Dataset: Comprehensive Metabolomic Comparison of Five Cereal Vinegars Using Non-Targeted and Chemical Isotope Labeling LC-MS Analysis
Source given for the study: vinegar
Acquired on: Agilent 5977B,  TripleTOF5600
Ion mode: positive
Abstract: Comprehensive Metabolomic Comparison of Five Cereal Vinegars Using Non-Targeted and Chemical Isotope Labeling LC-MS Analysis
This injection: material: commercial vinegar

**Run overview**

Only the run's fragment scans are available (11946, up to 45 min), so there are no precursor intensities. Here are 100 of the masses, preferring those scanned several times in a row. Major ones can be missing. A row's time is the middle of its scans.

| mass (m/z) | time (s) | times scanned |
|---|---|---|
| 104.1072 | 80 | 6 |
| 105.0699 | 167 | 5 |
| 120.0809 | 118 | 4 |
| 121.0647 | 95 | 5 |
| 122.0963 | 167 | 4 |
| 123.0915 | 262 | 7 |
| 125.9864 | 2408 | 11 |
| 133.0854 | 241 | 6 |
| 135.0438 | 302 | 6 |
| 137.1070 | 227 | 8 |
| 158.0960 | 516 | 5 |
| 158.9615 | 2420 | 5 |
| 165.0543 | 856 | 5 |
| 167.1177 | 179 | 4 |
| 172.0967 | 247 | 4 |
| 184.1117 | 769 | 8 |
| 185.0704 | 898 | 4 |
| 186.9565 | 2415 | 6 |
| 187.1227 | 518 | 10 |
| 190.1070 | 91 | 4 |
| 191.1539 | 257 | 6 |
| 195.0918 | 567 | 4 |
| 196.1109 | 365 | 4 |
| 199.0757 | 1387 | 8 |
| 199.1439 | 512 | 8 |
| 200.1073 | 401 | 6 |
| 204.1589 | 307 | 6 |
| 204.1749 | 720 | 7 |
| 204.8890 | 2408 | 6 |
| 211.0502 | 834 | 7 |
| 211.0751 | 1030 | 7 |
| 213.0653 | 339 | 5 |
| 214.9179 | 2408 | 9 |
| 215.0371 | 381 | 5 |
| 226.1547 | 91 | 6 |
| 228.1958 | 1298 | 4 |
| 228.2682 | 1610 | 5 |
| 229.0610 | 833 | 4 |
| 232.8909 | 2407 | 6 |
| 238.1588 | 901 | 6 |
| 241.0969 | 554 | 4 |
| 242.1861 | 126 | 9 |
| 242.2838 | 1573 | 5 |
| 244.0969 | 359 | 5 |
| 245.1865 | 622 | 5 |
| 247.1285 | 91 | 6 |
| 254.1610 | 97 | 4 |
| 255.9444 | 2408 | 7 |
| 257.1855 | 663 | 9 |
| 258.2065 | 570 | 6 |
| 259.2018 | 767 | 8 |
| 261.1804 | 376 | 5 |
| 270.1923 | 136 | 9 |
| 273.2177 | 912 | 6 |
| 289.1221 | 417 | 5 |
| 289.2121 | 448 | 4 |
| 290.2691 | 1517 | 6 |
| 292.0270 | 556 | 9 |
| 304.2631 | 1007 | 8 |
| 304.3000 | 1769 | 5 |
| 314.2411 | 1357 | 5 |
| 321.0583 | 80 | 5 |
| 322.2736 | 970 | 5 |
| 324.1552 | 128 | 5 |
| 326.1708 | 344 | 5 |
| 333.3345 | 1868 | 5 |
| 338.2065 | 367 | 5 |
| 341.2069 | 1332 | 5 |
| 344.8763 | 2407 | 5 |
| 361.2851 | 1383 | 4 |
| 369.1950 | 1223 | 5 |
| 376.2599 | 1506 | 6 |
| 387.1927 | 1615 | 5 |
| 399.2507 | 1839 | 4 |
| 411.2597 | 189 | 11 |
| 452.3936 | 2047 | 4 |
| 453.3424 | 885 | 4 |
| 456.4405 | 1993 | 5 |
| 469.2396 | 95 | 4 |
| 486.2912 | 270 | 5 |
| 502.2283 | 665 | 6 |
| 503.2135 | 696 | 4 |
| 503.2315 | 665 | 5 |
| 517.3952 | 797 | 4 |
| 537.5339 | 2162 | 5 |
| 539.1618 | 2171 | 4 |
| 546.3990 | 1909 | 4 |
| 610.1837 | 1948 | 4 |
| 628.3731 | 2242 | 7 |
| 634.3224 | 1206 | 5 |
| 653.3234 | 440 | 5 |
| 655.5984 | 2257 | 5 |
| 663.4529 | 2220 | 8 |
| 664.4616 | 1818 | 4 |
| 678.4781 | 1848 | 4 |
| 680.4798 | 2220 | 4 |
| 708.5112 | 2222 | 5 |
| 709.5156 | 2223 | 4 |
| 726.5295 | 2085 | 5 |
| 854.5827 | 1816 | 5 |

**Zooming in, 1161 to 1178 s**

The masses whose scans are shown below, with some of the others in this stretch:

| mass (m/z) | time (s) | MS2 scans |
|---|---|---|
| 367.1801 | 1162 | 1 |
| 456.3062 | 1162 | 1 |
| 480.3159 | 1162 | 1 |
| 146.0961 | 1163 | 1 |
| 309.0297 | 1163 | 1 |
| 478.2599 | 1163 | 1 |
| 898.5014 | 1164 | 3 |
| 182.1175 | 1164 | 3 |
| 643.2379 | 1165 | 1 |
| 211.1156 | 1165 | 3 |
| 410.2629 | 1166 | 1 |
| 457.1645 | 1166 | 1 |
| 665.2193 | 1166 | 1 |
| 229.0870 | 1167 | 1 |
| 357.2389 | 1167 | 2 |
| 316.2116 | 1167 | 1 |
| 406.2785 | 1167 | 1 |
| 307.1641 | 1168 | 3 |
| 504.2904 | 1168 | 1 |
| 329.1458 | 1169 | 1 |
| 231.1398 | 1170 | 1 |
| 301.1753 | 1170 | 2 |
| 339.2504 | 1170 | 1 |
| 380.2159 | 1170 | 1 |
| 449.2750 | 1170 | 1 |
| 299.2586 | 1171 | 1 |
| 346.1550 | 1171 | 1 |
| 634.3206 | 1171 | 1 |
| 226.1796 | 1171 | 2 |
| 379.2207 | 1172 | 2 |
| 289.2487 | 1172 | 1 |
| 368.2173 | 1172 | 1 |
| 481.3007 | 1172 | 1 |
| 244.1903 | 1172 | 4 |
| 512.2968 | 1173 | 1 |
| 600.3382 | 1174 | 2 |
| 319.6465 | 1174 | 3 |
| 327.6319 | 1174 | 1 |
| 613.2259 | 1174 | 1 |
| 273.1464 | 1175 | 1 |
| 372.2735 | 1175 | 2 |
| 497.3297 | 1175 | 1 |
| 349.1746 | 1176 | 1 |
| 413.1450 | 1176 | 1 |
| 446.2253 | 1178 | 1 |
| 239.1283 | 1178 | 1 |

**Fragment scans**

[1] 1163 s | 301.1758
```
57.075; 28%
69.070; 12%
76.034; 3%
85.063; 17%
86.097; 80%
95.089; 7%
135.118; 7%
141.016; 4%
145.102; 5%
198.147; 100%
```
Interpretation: Low-mass fragments fit 135.118 C10H15+, 86.097 C5H12N+, 69.070 C5H9+. Commonly read as 86.097 (leucine or isoleucine immonium), though other structures fit.

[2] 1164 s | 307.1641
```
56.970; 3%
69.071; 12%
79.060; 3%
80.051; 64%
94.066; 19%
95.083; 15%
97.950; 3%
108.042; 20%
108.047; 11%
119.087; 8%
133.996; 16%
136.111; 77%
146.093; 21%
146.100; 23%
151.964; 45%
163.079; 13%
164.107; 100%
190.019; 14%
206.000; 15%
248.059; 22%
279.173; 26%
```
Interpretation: Low-mass fragments fit 94.066 C6H8N+, 69.071 C5H9+.

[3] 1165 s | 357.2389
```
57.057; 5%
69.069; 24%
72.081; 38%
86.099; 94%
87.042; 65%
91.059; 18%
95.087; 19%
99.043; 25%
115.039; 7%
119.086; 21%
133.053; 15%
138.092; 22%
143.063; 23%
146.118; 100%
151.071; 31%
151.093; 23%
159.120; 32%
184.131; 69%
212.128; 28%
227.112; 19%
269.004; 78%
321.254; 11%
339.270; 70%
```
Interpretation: Low-mass fragments fit 119.086 C9H11+, 72.081 C4H10N+.

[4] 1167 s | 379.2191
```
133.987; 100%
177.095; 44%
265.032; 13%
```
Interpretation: Ion formula probably C20H31N2O5+. This scan alone may not settle the call.

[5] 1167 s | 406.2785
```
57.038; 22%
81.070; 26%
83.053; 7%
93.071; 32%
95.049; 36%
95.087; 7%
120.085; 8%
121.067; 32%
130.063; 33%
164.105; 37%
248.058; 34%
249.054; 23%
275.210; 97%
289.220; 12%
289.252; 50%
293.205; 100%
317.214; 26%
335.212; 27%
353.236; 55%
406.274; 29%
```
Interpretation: Low-mass fragments fit 93.071 C7H9+, 81.070 C6H9+.

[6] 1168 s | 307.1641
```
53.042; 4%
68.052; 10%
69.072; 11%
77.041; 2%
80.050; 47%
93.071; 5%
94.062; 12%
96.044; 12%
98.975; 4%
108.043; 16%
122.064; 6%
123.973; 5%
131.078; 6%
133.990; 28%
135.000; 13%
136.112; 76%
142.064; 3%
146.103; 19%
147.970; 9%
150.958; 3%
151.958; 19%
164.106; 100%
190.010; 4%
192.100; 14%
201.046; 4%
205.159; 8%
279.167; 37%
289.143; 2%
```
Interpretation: Low-mass fragments fit 136.112 C9H14N+, 93.071 C7H9+, 80.050 C5H6N+.

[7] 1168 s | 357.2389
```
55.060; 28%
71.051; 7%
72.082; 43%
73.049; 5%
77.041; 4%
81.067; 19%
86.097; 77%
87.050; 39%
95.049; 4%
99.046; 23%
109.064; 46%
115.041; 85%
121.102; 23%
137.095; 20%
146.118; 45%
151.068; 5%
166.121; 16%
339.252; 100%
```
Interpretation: Low-mass fragments fit 121.102 C9H13+, 86.097 C5H12N+, 72.082 C4H10N+. Commonly read as 86.097 (leucine or isoleucine immonium), though other structures fit.

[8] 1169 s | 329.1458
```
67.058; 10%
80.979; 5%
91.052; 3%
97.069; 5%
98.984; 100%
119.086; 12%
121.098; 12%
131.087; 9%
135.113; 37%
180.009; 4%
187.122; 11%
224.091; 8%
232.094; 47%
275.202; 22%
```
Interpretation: Low-mass fragments fit 135.113 C5H15N2O2+, 119.086 C9H11+.

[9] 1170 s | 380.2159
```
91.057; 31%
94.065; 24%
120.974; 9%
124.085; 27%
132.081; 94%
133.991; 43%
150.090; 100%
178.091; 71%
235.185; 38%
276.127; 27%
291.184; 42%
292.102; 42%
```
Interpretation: Low-mass fragments fit 132.081 C9H10N+, 94.065 C6H8N+.

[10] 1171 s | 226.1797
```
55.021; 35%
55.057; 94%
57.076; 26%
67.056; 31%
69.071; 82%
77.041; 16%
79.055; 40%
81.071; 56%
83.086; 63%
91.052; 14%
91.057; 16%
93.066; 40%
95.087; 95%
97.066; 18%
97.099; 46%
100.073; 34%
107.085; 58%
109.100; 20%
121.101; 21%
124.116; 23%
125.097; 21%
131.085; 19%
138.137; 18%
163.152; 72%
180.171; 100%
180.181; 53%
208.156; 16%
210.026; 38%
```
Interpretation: The ion is C13H24NO2+. This scan alone may not settle the call. Some main peaks are unassigned, so the spectrum may be mixed.

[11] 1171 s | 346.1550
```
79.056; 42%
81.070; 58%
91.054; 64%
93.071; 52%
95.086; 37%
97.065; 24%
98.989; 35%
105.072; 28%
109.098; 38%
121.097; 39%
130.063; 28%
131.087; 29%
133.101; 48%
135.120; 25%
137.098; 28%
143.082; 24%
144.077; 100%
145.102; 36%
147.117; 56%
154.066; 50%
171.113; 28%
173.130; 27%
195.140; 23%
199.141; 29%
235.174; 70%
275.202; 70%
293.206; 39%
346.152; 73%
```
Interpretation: Low-mass fragments fit 145.102 C11H13+, 143.082 C6H11N2O2+, 131.087 C10H11+, 121.097 C4H13N2O2+, 95.086 C7H11+, 93.071 C7H9+, 91.054 C7H7+, 81.070 C6H9+. Commonly read as 91.054 (benzyl or tropylium), though other structures fit.

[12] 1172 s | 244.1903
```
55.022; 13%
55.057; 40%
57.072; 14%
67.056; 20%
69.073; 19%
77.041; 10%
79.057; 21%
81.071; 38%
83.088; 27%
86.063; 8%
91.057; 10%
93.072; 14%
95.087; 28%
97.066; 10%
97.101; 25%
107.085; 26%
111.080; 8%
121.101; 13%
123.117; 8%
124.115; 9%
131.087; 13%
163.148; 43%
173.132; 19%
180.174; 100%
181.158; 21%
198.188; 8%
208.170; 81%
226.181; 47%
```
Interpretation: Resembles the [M+H]+ spectrum of Brassylic acid (O=C(O)CCCCCCCCCCCC(=O)O, m/z 245.1747); the precursor differs by +HN -O. That gives C13H25NO3 ([M+H]+). Reads as O replaced by NH (such as acid to amide). Treat the relationship as a lead only.
Fragment ions: 226.181: C13H24NO2+ loss of H2O | 208.170: C13H22NO+ loss of 2 H2O | 181.158: C12H21O+ loss of CH5NO2 | 180.174: C12H22N+ loss of CH2O2 + H2O | 173.132: C13H17+ | 163.148: C12H19+ | 123.117: C9H15+ | 121.101: C9H13+ | 111.080: C7H11O+ | 107.085: C8H11+ | 97.101: C7H13+ | 97.066: C6H9O+ | 95.087: C7H11+ | 81.071: C6H9+

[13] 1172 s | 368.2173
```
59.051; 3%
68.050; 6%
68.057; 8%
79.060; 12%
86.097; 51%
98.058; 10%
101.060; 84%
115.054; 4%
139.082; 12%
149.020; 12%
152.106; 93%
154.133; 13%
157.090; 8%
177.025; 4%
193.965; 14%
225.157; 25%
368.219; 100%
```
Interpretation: Low-mass fragments fit 86.097 C5H12N+, 68.050 C4H6N+. Commonly read as 86.097 (leucine or isoleucine immonium), though other structures fit.

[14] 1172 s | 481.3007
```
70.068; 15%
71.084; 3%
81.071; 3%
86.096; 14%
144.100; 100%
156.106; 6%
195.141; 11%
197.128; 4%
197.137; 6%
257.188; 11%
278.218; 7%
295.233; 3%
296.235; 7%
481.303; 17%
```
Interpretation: Ion formula probably C24H41N4O6+.
Fragment ions: 481.303: C24H41N4O6+ precursor | 296.235: C16H30N3O2+ | 257.188: C13H25N2O3+ | 197.128: C10H17N2O2+ | 86.096: C5H12N+

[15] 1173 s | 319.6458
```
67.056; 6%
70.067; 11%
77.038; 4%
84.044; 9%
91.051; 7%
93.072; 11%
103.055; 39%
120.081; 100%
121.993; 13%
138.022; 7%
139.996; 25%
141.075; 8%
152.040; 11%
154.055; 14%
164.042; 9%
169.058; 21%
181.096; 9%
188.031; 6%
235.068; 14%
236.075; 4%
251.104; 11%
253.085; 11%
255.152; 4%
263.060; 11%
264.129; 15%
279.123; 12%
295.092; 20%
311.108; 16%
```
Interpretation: Low-mass fragments fit 103.055 C8H7+.

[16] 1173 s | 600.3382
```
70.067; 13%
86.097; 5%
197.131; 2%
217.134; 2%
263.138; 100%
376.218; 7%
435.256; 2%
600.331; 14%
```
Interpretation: Likely formula C31H45N5O7 ([M+H]+, ion C31H46N5O7+).
Fragment ions: 376.218: C15H30N5O6+ | 86.097: C5H12N+

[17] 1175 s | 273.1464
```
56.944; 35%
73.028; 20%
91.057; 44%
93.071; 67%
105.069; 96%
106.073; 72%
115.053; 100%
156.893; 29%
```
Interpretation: Low-mass fragments fit 93.071 C7H9+, 73.028 C3H5O2+.

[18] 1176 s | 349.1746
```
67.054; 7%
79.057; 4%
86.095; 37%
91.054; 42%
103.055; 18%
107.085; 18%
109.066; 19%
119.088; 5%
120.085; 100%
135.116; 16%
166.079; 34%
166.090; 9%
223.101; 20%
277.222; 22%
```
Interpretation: Low-mass fragments fit 109.066 C7H9O+, 103.055 C8H7+, 67.054 C5H7+.

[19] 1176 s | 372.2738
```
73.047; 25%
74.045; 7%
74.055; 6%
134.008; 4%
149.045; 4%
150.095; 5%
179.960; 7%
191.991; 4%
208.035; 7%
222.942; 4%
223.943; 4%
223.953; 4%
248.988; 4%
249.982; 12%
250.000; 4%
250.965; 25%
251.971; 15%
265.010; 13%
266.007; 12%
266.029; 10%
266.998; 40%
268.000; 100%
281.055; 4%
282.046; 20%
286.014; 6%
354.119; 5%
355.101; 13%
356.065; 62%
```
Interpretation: Ion formula probably C20H38NO5+. Another ion of the same compound would help confirm this. Some main peaks are unassigned, so the spectrum may be mixed.

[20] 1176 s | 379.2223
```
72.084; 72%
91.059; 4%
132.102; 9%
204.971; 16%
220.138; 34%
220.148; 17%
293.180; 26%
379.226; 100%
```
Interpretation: Ion formula probably C20H31N2O5+.

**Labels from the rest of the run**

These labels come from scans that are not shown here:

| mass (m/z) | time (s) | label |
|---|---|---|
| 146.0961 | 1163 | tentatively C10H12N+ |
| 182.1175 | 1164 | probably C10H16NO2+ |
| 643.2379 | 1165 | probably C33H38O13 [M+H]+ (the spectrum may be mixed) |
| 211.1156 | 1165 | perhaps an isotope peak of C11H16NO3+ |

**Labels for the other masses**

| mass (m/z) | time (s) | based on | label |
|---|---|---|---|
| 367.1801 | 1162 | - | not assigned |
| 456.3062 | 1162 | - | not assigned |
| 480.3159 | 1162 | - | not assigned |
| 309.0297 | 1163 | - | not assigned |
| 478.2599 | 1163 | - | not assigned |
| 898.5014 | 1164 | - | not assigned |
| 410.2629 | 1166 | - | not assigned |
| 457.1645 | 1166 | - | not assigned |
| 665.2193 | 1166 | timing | probably [M+Na]+ of the molecule that gives 643.2379 (C33H38O13) |
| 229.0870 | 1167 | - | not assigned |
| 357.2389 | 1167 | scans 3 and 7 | not assigned |
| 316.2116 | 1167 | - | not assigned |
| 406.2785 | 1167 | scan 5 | not assigned |
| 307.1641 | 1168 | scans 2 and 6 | not assigned |
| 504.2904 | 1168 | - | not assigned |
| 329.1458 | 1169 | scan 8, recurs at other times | not assigned (perhaps background, or a peak's tail) |
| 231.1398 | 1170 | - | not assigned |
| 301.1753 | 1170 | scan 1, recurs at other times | not assigned (perhaps background, or a peak's tail) |
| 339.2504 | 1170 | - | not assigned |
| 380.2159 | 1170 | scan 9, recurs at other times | not assigned (perhaps background, or a peak's tail) |
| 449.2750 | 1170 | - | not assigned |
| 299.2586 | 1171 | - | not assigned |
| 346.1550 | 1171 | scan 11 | not assigned |
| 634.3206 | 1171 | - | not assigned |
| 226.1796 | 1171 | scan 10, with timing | probably [M+H-H2O]+ of the molecule that gives 244.1903 (C13H25NO3) |
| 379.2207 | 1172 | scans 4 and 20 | tentatively C20H31N2O5+ |
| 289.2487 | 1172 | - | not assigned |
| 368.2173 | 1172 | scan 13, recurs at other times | not assigned (perhaps background, or a peak's tail) |
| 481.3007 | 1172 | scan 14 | tentatively C24H41N4O6+ |
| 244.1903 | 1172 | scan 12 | probably C13H25NO3 [M+H]+ |
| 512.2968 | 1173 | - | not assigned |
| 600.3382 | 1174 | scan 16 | probably C31H45N5O7 [M+H]+ |
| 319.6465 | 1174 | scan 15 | not assigned |
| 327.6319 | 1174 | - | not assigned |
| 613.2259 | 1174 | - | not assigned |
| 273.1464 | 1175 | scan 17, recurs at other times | not assigned (perhaps background, or a peak's tail) |
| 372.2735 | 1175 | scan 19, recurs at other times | tentatively C20H38NO5+ (the spectrum may be mixed) (perhaps background, or a peak's tail) |
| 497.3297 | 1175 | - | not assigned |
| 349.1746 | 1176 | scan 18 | not assigned |
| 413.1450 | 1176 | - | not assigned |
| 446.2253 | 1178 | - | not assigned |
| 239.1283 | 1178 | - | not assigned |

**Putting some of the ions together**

- At 1165 s, 2 masses probably come from one molecule, C33H38O13: 643.2379 [M+H]+ and 665.2193 [M+Na]+.
- At 1172 s, 2 masses probably come from one molecule, C13H25NO3: 244.1903 [M+H]+ and 226.1796 [M+H-H2O]+.